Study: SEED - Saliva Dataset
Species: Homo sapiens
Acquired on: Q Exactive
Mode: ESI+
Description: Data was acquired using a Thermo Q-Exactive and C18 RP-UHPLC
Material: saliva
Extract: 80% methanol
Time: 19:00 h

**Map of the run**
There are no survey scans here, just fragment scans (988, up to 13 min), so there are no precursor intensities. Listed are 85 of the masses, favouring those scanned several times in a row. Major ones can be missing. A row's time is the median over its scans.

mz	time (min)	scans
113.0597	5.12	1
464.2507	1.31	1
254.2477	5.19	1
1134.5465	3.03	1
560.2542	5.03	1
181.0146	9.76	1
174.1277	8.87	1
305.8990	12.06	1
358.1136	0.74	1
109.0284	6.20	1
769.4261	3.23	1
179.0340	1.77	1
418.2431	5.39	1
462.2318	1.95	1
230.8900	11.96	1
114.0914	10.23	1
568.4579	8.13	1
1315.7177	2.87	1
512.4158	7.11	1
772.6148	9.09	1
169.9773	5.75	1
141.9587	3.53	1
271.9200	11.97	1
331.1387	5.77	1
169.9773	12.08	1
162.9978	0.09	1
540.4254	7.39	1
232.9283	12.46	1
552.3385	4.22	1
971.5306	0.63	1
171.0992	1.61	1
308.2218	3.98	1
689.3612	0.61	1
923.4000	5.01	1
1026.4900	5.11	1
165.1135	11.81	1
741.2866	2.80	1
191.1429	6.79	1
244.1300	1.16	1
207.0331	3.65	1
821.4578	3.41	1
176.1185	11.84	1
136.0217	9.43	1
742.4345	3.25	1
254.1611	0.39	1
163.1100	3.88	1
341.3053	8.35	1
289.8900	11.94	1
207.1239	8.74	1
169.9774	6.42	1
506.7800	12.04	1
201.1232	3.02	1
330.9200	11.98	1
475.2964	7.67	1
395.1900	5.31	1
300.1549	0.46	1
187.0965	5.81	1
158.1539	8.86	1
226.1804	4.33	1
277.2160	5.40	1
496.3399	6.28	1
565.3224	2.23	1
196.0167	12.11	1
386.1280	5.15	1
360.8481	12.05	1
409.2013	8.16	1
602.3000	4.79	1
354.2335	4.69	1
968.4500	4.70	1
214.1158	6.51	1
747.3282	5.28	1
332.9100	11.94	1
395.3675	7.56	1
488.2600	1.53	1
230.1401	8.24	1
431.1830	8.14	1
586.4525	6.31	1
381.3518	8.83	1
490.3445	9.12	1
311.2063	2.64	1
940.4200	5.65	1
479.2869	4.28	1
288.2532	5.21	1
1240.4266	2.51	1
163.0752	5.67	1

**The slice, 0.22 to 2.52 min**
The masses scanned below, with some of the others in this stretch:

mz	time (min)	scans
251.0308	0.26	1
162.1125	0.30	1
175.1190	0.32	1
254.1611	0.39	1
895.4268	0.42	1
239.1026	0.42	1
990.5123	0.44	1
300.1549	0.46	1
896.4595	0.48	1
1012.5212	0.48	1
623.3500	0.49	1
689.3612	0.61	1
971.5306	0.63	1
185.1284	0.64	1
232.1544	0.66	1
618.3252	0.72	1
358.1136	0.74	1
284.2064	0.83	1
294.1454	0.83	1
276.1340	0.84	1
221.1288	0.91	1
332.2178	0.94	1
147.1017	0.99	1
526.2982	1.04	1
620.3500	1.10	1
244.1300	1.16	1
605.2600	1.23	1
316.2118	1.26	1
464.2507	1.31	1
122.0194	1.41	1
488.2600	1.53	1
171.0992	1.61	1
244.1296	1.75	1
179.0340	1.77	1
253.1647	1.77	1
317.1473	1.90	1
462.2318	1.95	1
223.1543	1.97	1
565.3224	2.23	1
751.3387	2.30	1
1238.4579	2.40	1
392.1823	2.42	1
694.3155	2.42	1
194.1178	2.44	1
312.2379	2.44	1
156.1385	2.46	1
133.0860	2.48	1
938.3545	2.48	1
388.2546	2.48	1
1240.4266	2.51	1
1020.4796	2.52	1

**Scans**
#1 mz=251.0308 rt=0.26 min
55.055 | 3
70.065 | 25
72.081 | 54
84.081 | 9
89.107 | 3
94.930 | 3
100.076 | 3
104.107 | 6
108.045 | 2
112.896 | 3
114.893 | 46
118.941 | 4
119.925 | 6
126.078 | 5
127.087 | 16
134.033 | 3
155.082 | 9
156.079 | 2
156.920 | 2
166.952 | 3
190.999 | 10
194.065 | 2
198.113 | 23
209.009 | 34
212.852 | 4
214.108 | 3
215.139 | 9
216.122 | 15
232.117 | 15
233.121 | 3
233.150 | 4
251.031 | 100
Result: Unknown.

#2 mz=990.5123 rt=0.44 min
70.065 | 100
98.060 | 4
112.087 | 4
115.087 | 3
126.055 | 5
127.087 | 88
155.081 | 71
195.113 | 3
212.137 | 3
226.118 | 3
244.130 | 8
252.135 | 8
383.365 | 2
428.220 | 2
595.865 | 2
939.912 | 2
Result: Ion formula C42H68N15O13+; adduct and structure open.
Peak formulas, by exact mass: m/z 70.065 C4H8N+; m/z 126.055 C6H8NO2+; m/z 127.087 C6H11N2O+; m/z 155.081 C7H11N2O2+; m/z 252.135 C12H18N3O3+

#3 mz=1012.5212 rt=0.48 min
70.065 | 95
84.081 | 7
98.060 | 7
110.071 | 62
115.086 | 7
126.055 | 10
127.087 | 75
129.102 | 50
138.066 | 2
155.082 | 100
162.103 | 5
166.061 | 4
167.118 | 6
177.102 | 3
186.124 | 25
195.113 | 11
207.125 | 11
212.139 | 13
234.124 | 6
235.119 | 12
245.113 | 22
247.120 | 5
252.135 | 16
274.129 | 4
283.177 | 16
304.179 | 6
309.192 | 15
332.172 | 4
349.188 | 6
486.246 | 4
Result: Ion formula C46H70N13O13+; adduct and structure open.
Peak formulas, by exact mass: m/z 70.065 C4H8N+; m/z 84.081 C5H10N+; m/z 98.060 C5H8NO+; m/z 110.071 C5H8N3+; m/z 115.086 C5H11N2O+; m/z 126.055 C6H8NO2+; m/z 127.087 C6H11N2O+; m/z 129.102 C6H13N2O+; m/z 155.082 C7H11N2O2+; m/z 162.103 C9H12N3+; m/z 166.061 C7H8N3O2+; m/z 167.118 C9H15N2O+; m/z 186.124 C8H16N3O2+; m/z 195.113 C10H15N2O2+; m/z 207.125 C10H15N4O+; m/z 212.139 C10H18N3O2+; m/z 234.124 C12H16N3O2+; m/z 235.119 C11H15N4O2+; m/z 245.113 C10H17N2O5+; m/z 252.135 C12H18N3O3+; m/z 283.177 C13H23N4O3+

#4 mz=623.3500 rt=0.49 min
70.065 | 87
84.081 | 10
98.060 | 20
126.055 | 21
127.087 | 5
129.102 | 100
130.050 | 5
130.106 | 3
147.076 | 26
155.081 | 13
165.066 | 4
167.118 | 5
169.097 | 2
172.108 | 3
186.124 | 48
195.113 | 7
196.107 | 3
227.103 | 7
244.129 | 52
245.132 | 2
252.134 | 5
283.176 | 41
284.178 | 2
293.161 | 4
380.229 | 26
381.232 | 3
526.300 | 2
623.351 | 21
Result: C28H47N8O8+; most likely C28H46N8O8 as [M+H]+. No structure assigned.
Candidates for C28H46N8O8 [M+H]+, with the chance of each: 15% NCCCCC(NC(=O)CNC(=O)C1CCCN1C(=O)C1CCCN1)C(=O)N1CCCC1C(=O)NC(CCC(N)=O)C(=O)O (in silico); 85% something else
Peak formulas, by exact mass: m/z 70.065 C4H8N+; m/z 84.081 C5H10N+; m/z 98.060 C5H8NO+; m/z 126.055 C6H8NO2+; m/z 127.087 C6H11N2O+; m/z 129.102 C6H13N2O+; m/z 130.050 C5H8NO3+; m/z 147.076 C5H11N2O3+; m/z 155.081 C7H11N2O2+; m/z 167.118 C9H15N2O+; m/z 186.124 C8H16N3O2+; m/z 195.113 C10H15N2O2+; m/z 227.103 C10H15N2O4+; m/z 244.129 C10H18N3O4+; m/z 252.134 C12H18N3O3+; m/z 623.351 C28H47N8O8+ precursor

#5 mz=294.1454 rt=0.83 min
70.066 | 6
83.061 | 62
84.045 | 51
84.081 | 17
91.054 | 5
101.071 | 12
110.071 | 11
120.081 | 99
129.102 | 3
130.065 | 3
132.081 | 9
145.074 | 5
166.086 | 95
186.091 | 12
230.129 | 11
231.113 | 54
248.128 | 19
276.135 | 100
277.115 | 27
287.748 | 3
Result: Tentatively Gln-Phe, NC(=O)CCC(N)C(=O)NC(Cc1ccccc1)C(=O)O or a related isomer (C14H19N3O4, [M+H]+).
Peak formulas, by exact mass: m/z 70.066 C4H8N+; m/z 83.061 C4H7N2+; m/z 84.045 C4H6NO+; m/z 84.081 C5H10N+; m/z 91.054 C7H7+; m/z 101.071 C4H9N2O+ (loss of C10H11NO3); m/z 110.071 C5H8N3+ (loss of C9H12O4); m/z 120.081 C8H10N+ (loss of C6H10N2O4); m/z 132.081 C9H10N+ (loss of C5H10N2O4); m/z 166.086 C9H12NO2+ (loss of C5H8N2O2); m/z 186.091 C12H12NO+ (loss of C2H8N2O3); m/z 230.129 C13H16N3O+ (loss of CH2O2 + H2O); m/z 231.113 C13H15N2O2+ (loss of CH5NO2); m/z 276.135 C14H18N3O3+ (loss of H2O)

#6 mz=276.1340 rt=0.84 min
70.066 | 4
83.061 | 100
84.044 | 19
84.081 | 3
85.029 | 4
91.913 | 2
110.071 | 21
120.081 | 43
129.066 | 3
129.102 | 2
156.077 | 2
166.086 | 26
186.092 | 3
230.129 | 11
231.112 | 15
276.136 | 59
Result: Appears at about the same time as scan 5, and the two masses fit one molecule, C14H19N3O4, as [M+H]+ there and [M+H-H2O]+ here. The ion is then C14H18N3O3+.
Peak formulas, by exact mass: m/z 70.066 C4H8N+; m/z 83.061 C4H7N2+ (loss of C10H11NO3); m/z 84.044 C4H6NO+ (loss of C10H12N2O2); m/z 85.029 C4H5O2+ (loss of C10H13N3O); m/z 110.071 C5H8N3+ (loss of C9H10O3); m/z 120.081 C8H10N+ (loss of C6H8N2O3); m/z 166.086 C9H12NO2+ (loss of C5H6N2O); m/z 230.129 C13H16N3O+ (loss of CH2O2); m/z 231.112 C13H15N2O2+ (loss of CH3NO); m/z 276.136 C14H18N3O3+ precursor

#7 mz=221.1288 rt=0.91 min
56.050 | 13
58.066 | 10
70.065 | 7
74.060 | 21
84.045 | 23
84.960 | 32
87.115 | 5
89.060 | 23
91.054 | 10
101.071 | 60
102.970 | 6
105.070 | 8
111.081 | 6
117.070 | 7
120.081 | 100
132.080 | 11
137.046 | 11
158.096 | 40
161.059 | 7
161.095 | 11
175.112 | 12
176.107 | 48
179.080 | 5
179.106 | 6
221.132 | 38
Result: Ion formula C12H17N2O2+; adduct and structure open.
Peak formulas, by exact mass: m/z 56.050 C3H6N+ (loss of C9H11NO2); m/z 58.066 C3H8N+ (loss of C9H9NO2); m/z 70.065 C4H8N+ (loss of C8H9NO2); m/z 74.060 C3H8NO+ (loss of C9H9NO); m/z 84.045 C4H6NO+ (loss of C8H11NO); m/z 91.054 C7H7+ (loss of C5H10N2O2); m/z 101.071 C4H9N2O+ (loss of C8H8O); m/z 105.070 C8H9+ (loss of C4H8N2O2); m/z 111.081 C7H11O+ (loss of C5H6N2O); m/z 117.070 C9H9+ (loss of C3H8N2O2); m/z 120.081 C8H10N+ (loss of C4H7NO2); m/z 132.080 C9H10N+ (loss of C3H7NO2); m/z 158.096 C11H12N+ (loss of CH5NO2); m/z 161.059 C10H9O2+ (loss of C2H8N2); m/z 161.095 C11H13O+ (loss of CH4N2O); m/z 176.107 C11H14NO+ (loss of CH3NO); m/z 179.106 C11H15O2+ (loss of CH2N2)

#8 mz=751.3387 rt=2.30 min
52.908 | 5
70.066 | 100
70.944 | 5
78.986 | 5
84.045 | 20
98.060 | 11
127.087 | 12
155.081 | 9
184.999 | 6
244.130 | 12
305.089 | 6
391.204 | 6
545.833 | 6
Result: Fragments with one fitting formula: 155.081 C7H11N2O2+, 127.087 C6H11N2O+, 98.060 C5H8NO+, 84.045 C4H6NO+, 70.066 C4H8N+.

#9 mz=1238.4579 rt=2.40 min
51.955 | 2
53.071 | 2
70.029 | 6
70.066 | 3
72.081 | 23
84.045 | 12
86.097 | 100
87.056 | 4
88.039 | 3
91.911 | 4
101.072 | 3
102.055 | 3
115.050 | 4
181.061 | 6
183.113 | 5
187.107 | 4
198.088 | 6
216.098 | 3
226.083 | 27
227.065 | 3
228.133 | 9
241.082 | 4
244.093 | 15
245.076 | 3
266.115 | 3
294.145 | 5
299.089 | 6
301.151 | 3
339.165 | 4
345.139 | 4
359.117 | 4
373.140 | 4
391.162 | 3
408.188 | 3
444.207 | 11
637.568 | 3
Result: Fragments with one fitting formula: 86.097 C5H12N+, 84.045 C4H6NO+, 72.081 C4H10N+, 70.029 C3H4NO+.

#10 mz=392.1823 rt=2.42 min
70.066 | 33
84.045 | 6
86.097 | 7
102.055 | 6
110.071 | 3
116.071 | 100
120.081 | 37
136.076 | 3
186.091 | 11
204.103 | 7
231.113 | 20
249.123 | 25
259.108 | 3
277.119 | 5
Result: Likely Glu-Phe-Pro, NC(CCC(=O)O)C(=O)NC(Cc1ccccc1)C(=O)N1CCCC1C(=O)O or a close isomer (C19H25N3O6, [M+H]+). Likely class: Carboxylic acids and derivatives.
Peak formulas, by exact mass: m/z 70.066 C4H8N+; m/z 84.045 C4H6NO+; m/z 86.097 C5H12N+; m/z 102.055 C4H8NO2+; m/z 116.071 C5H10NO2+; m/z 120.081 C8H10N+; m/z 186.091 C12H12NO+; m/z 204.103 C12H14NO2+ (loss of C7H12N2O4); m/z 231.113 C13H15N2O2+ (loss of C6H11NO4); m/z 249.123 C13H17N2O3+ (loss of C6H9NO3); m/z 277.119 C14H17N2O4+ (loss of C5H9NO2)

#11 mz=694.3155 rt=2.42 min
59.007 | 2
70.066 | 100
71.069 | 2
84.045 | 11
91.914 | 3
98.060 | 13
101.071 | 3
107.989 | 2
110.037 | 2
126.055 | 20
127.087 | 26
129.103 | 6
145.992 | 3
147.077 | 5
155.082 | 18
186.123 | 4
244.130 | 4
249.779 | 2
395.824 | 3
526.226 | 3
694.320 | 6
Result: Fragments with one fitting formula: 155.082 C7H11N2O2+, 129.103 C6H13N2O+, 127.087 C6H11N2O+, 126.055 C6H8NO2+, 98.060 C5H8NO+, 84.045 C4H6NO+, 70.066 C4H8N+.

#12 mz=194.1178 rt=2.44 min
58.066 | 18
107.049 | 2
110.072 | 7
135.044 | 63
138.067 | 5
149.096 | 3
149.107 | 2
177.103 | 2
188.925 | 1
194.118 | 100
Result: [M]+ of C11H16NO2; best candidate, uncertain: (4-carboxyphenyl)methyl-trimethylazanium, C[N+](C)(C)Cc1ccc(C(=O)O)cc1.
Candidates for C11H16NO2 [M]+, with the chance of each: 56% (4-carboxyphenyl)methyl-trimethylazanium, C[N+](C)(C)Cc1ccc(C(=O)O)cc1; 6% (3-carboxyphenyl)methyl-trimethylazanium, C[N+](C)(C)Cc1cccc(C(=O)O)c1; 38% something else
Peak formulas, by exact mass: m/z 58.066 C3H8N+ (loss of C8H8O2); m/z 135.044 C8H7O2+ (loss of C3H9N); m/z 149.096 C10H13O+ (loss of CH3NO); m/z 194.118 C11H16NO2+ precursor

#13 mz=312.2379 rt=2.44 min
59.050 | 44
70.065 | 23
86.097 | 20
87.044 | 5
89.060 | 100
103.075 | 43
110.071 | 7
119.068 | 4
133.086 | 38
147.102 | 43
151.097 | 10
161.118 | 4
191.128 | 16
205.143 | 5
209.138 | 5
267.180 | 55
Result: Ion formula probably C14H34NO6+. A better scan would help confirm this.
Peak formulas, by exact mass: m/z 59.050 C3H7O+; m/z 87.044 C4H7O2+; m/z 89.060 C4H9O2+; m/z 103.075 C5H11O2+; m/z 133.086 C6H13O3+; m/z 147.102 C7H15O3+; m/z 151.097 C6H15O4+ (loss of C8H19NO2); m/z 161.118 C8H17O3+; m/z 209.138 C9H21O5+ (loss of C5H13NO); m/z 267.180 C12H27O6+ (loss of C2H7N)

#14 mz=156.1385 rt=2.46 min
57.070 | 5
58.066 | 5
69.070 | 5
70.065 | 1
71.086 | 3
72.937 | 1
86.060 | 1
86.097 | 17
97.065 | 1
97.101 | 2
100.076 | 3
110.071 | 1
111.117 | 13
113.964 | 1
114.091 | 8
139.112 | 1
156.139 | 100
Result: Ion formula C9H18NO+; adduct and structure open.
Peak formulas, by exact mass: m/z 57.070 C4H9+ (loss of C5H9NO); m/z 58.066 C3H8N+ (loss of C6H10O); m/z 69.070 C5H9+ (loss of C4H9NO); m/z 70.065 C4H8N+ (loss of C5H10O); m/z 71.086 C5H11+ (loss of C4H7NO); m/z 86.060 C4H8NO+ (loss of C5H10); m/z 86.097 C5H12N+ (loss of C4H6O); m/z 97.065 C6H9O+ (loss of C3H9N); m/z 97.101 C7H13+ (loss of C2H5NO); m/z 100.076 C5H10NO+ (loss of C4H8); m/z 111.117 C8H15+ (loss of CH3NO); m/z 114.091 C6H12NO+ (loss of C3H6); m/z 139.112 C9H15O+ (loss of NH3); m/z 156.139 C9H18NO+ precursor

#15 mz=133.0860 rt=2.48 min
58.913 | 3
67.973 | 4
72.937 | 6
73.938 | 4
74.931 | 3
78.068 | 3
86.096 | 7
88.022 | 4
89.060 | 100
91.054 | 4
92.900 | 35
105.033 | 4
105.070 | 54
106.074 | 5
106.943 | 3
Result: Tentatively Paraldehyde, CC1OC(C)OC(C)O1 or a related isomer (C6H12O3, [M+H]+).
Candidates for C6H12O3 [M+H]+, with the chance of each: 32% Paraldehyde, CC1OC(C)OC(C)O1; 19% 9-Crown-3, C1COCCOCCO1; 49% something else
Peak formulas, by exact mass: m/z 89.060 C4H9O2+ (loss of C2H4O)

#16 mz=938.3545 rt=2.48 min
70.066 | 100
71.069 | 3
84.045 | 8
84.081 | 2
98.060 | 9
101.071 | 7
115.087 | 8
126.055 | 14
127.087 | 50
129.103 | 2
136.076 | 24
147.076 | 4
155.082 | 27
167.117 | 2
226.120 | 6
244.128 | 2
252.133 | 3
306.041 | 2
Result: Fragments with one fitting formula: 155.082 C7H11N2O2+, 136.076 C8H10NO+, 127.087 C6H11N2O+, 126.055 C6H8NO2+, 115.087 C5H11N2O+, 101.071 C4H9N2O+, 98.060 C5H8NO+, 84.045 C4H6NO+, 70.066 C4H8N+.

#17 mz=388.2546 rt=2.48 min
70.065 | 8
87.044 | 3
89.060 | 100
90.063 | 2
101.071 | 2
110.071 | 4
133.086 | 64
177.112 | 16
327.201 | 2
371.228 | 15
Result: [M+NH4]+ of C16H34O9, probably Octaethylene glycol, OCCOCCOCCOCCOCCOCCOCCOCCO. Likely class: Organooxygen compounds.
Candidates for C16H34O9 [M+NH4]+, with the chance of each: 89% Octaethylene glycol, OCCOCCOCCOCCOCCOCCOCCOCCO; 11% something else
Peak formulas, by exact mass: m/z 89.060 C4H9O2+ (*CCOCCO); m/z 133.086 C6H13O3+ (*CCOCCOCCO); m/z 177.112 C8H17O4+ (*CCOCCOCCOCCO); m/z 371.228 C16H35O9+ (loss of NH3)

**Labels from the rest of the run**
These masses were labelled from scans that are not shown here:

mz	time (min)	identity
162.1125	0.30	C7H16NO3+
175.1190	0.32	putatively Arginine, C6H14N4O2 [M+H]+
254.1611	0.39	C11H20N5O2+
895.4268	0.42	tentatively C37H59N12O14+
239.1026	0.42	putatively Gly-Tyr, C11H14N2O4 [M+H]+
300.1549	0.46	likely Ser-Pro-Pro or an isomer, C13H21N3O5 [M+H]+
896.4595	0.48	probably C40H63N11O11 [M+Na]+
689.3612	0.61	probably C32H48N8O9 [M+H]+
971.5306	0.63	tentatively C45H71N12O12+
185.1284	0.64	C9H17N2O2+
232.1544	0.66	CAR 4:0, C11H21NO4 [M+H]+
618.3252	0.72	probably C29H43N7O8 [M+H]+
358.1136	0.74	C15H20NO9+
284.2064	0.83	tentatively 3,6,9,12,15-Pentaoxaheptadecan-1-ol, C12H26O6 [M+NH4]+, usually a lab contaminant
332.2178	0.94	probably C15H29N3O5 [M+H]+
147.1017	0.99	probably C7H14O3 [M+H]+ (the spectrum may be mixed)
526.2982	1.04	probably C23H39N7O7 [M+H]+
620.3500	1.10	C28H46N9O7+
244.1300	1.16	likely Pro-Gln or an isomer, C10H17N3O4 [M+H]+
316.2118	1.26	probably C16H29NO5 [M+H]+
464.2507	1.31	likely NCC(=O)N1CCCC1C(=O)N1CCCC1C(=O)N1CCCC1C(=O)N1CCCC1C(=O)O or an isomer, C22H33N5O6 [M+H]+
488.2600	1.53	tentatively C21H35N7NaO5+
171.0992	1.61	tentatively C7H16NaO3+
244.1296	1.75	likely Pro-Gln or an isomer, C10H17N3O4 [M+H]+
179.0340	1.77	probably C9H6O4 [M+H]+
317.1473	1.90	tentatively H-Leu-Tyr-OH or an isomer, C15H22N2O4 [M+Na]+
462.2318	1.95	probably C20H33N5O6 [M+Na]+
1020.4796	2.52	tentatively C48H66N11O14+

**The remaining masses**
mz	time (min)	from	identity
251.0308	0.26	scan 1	unknown
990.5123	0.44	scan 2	C42H68N15O13+
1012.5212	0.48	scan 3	C46H70N13O13+
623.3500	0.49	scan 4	probably C28H46N8O8 [M+H]+
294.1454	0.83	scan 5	tentatively Gln-Phe or an isomer, C14H19N3O4 [M+H]+
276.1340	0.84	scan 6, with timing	probably [M+H-H2O]+ of the molecule that gives 294.1454 (tentatively Gln-Phe or an isomer)
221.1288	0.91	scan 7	C12H17N2O2+
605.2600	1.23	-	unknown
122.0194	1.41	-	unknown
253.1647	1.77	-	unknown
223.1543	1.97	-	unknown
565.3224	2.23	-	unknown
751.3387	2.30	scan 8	unknown
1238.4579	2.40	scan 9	unknown
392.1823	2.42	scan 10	likely Glu-Phe-Pro or an isomer, C19H25N3O6 [M+H]+
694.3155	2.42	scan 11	unknown
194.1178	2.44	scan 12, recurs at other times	tentatively (4-carboxyphenyl)methyl-trimethylazanium, C11H16NO2 [M]+, usually a lab contaminant (perhaps background, or a peak's tail)
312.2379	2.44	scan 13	tentatively C14H34NO6+
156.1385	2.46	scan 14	C9H18NO+
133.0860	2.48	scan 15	tentatively Paraldehyde or an isomer, C6H12O3 [M+H]+
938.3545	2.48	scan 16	unknown
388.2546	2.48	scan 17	likely Octaethylene glycol, C16H34O9 [M+NH4]+, usually a lab contaminant
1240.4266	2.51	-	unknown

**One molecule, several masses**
- At 0.83 min, 2 masses probably come from one molecule, tentatively Gln-Phe or an isomer (C14H19N3O4): 294.1454 [M+H]+ and 276.1340 [M+H-H2O]+.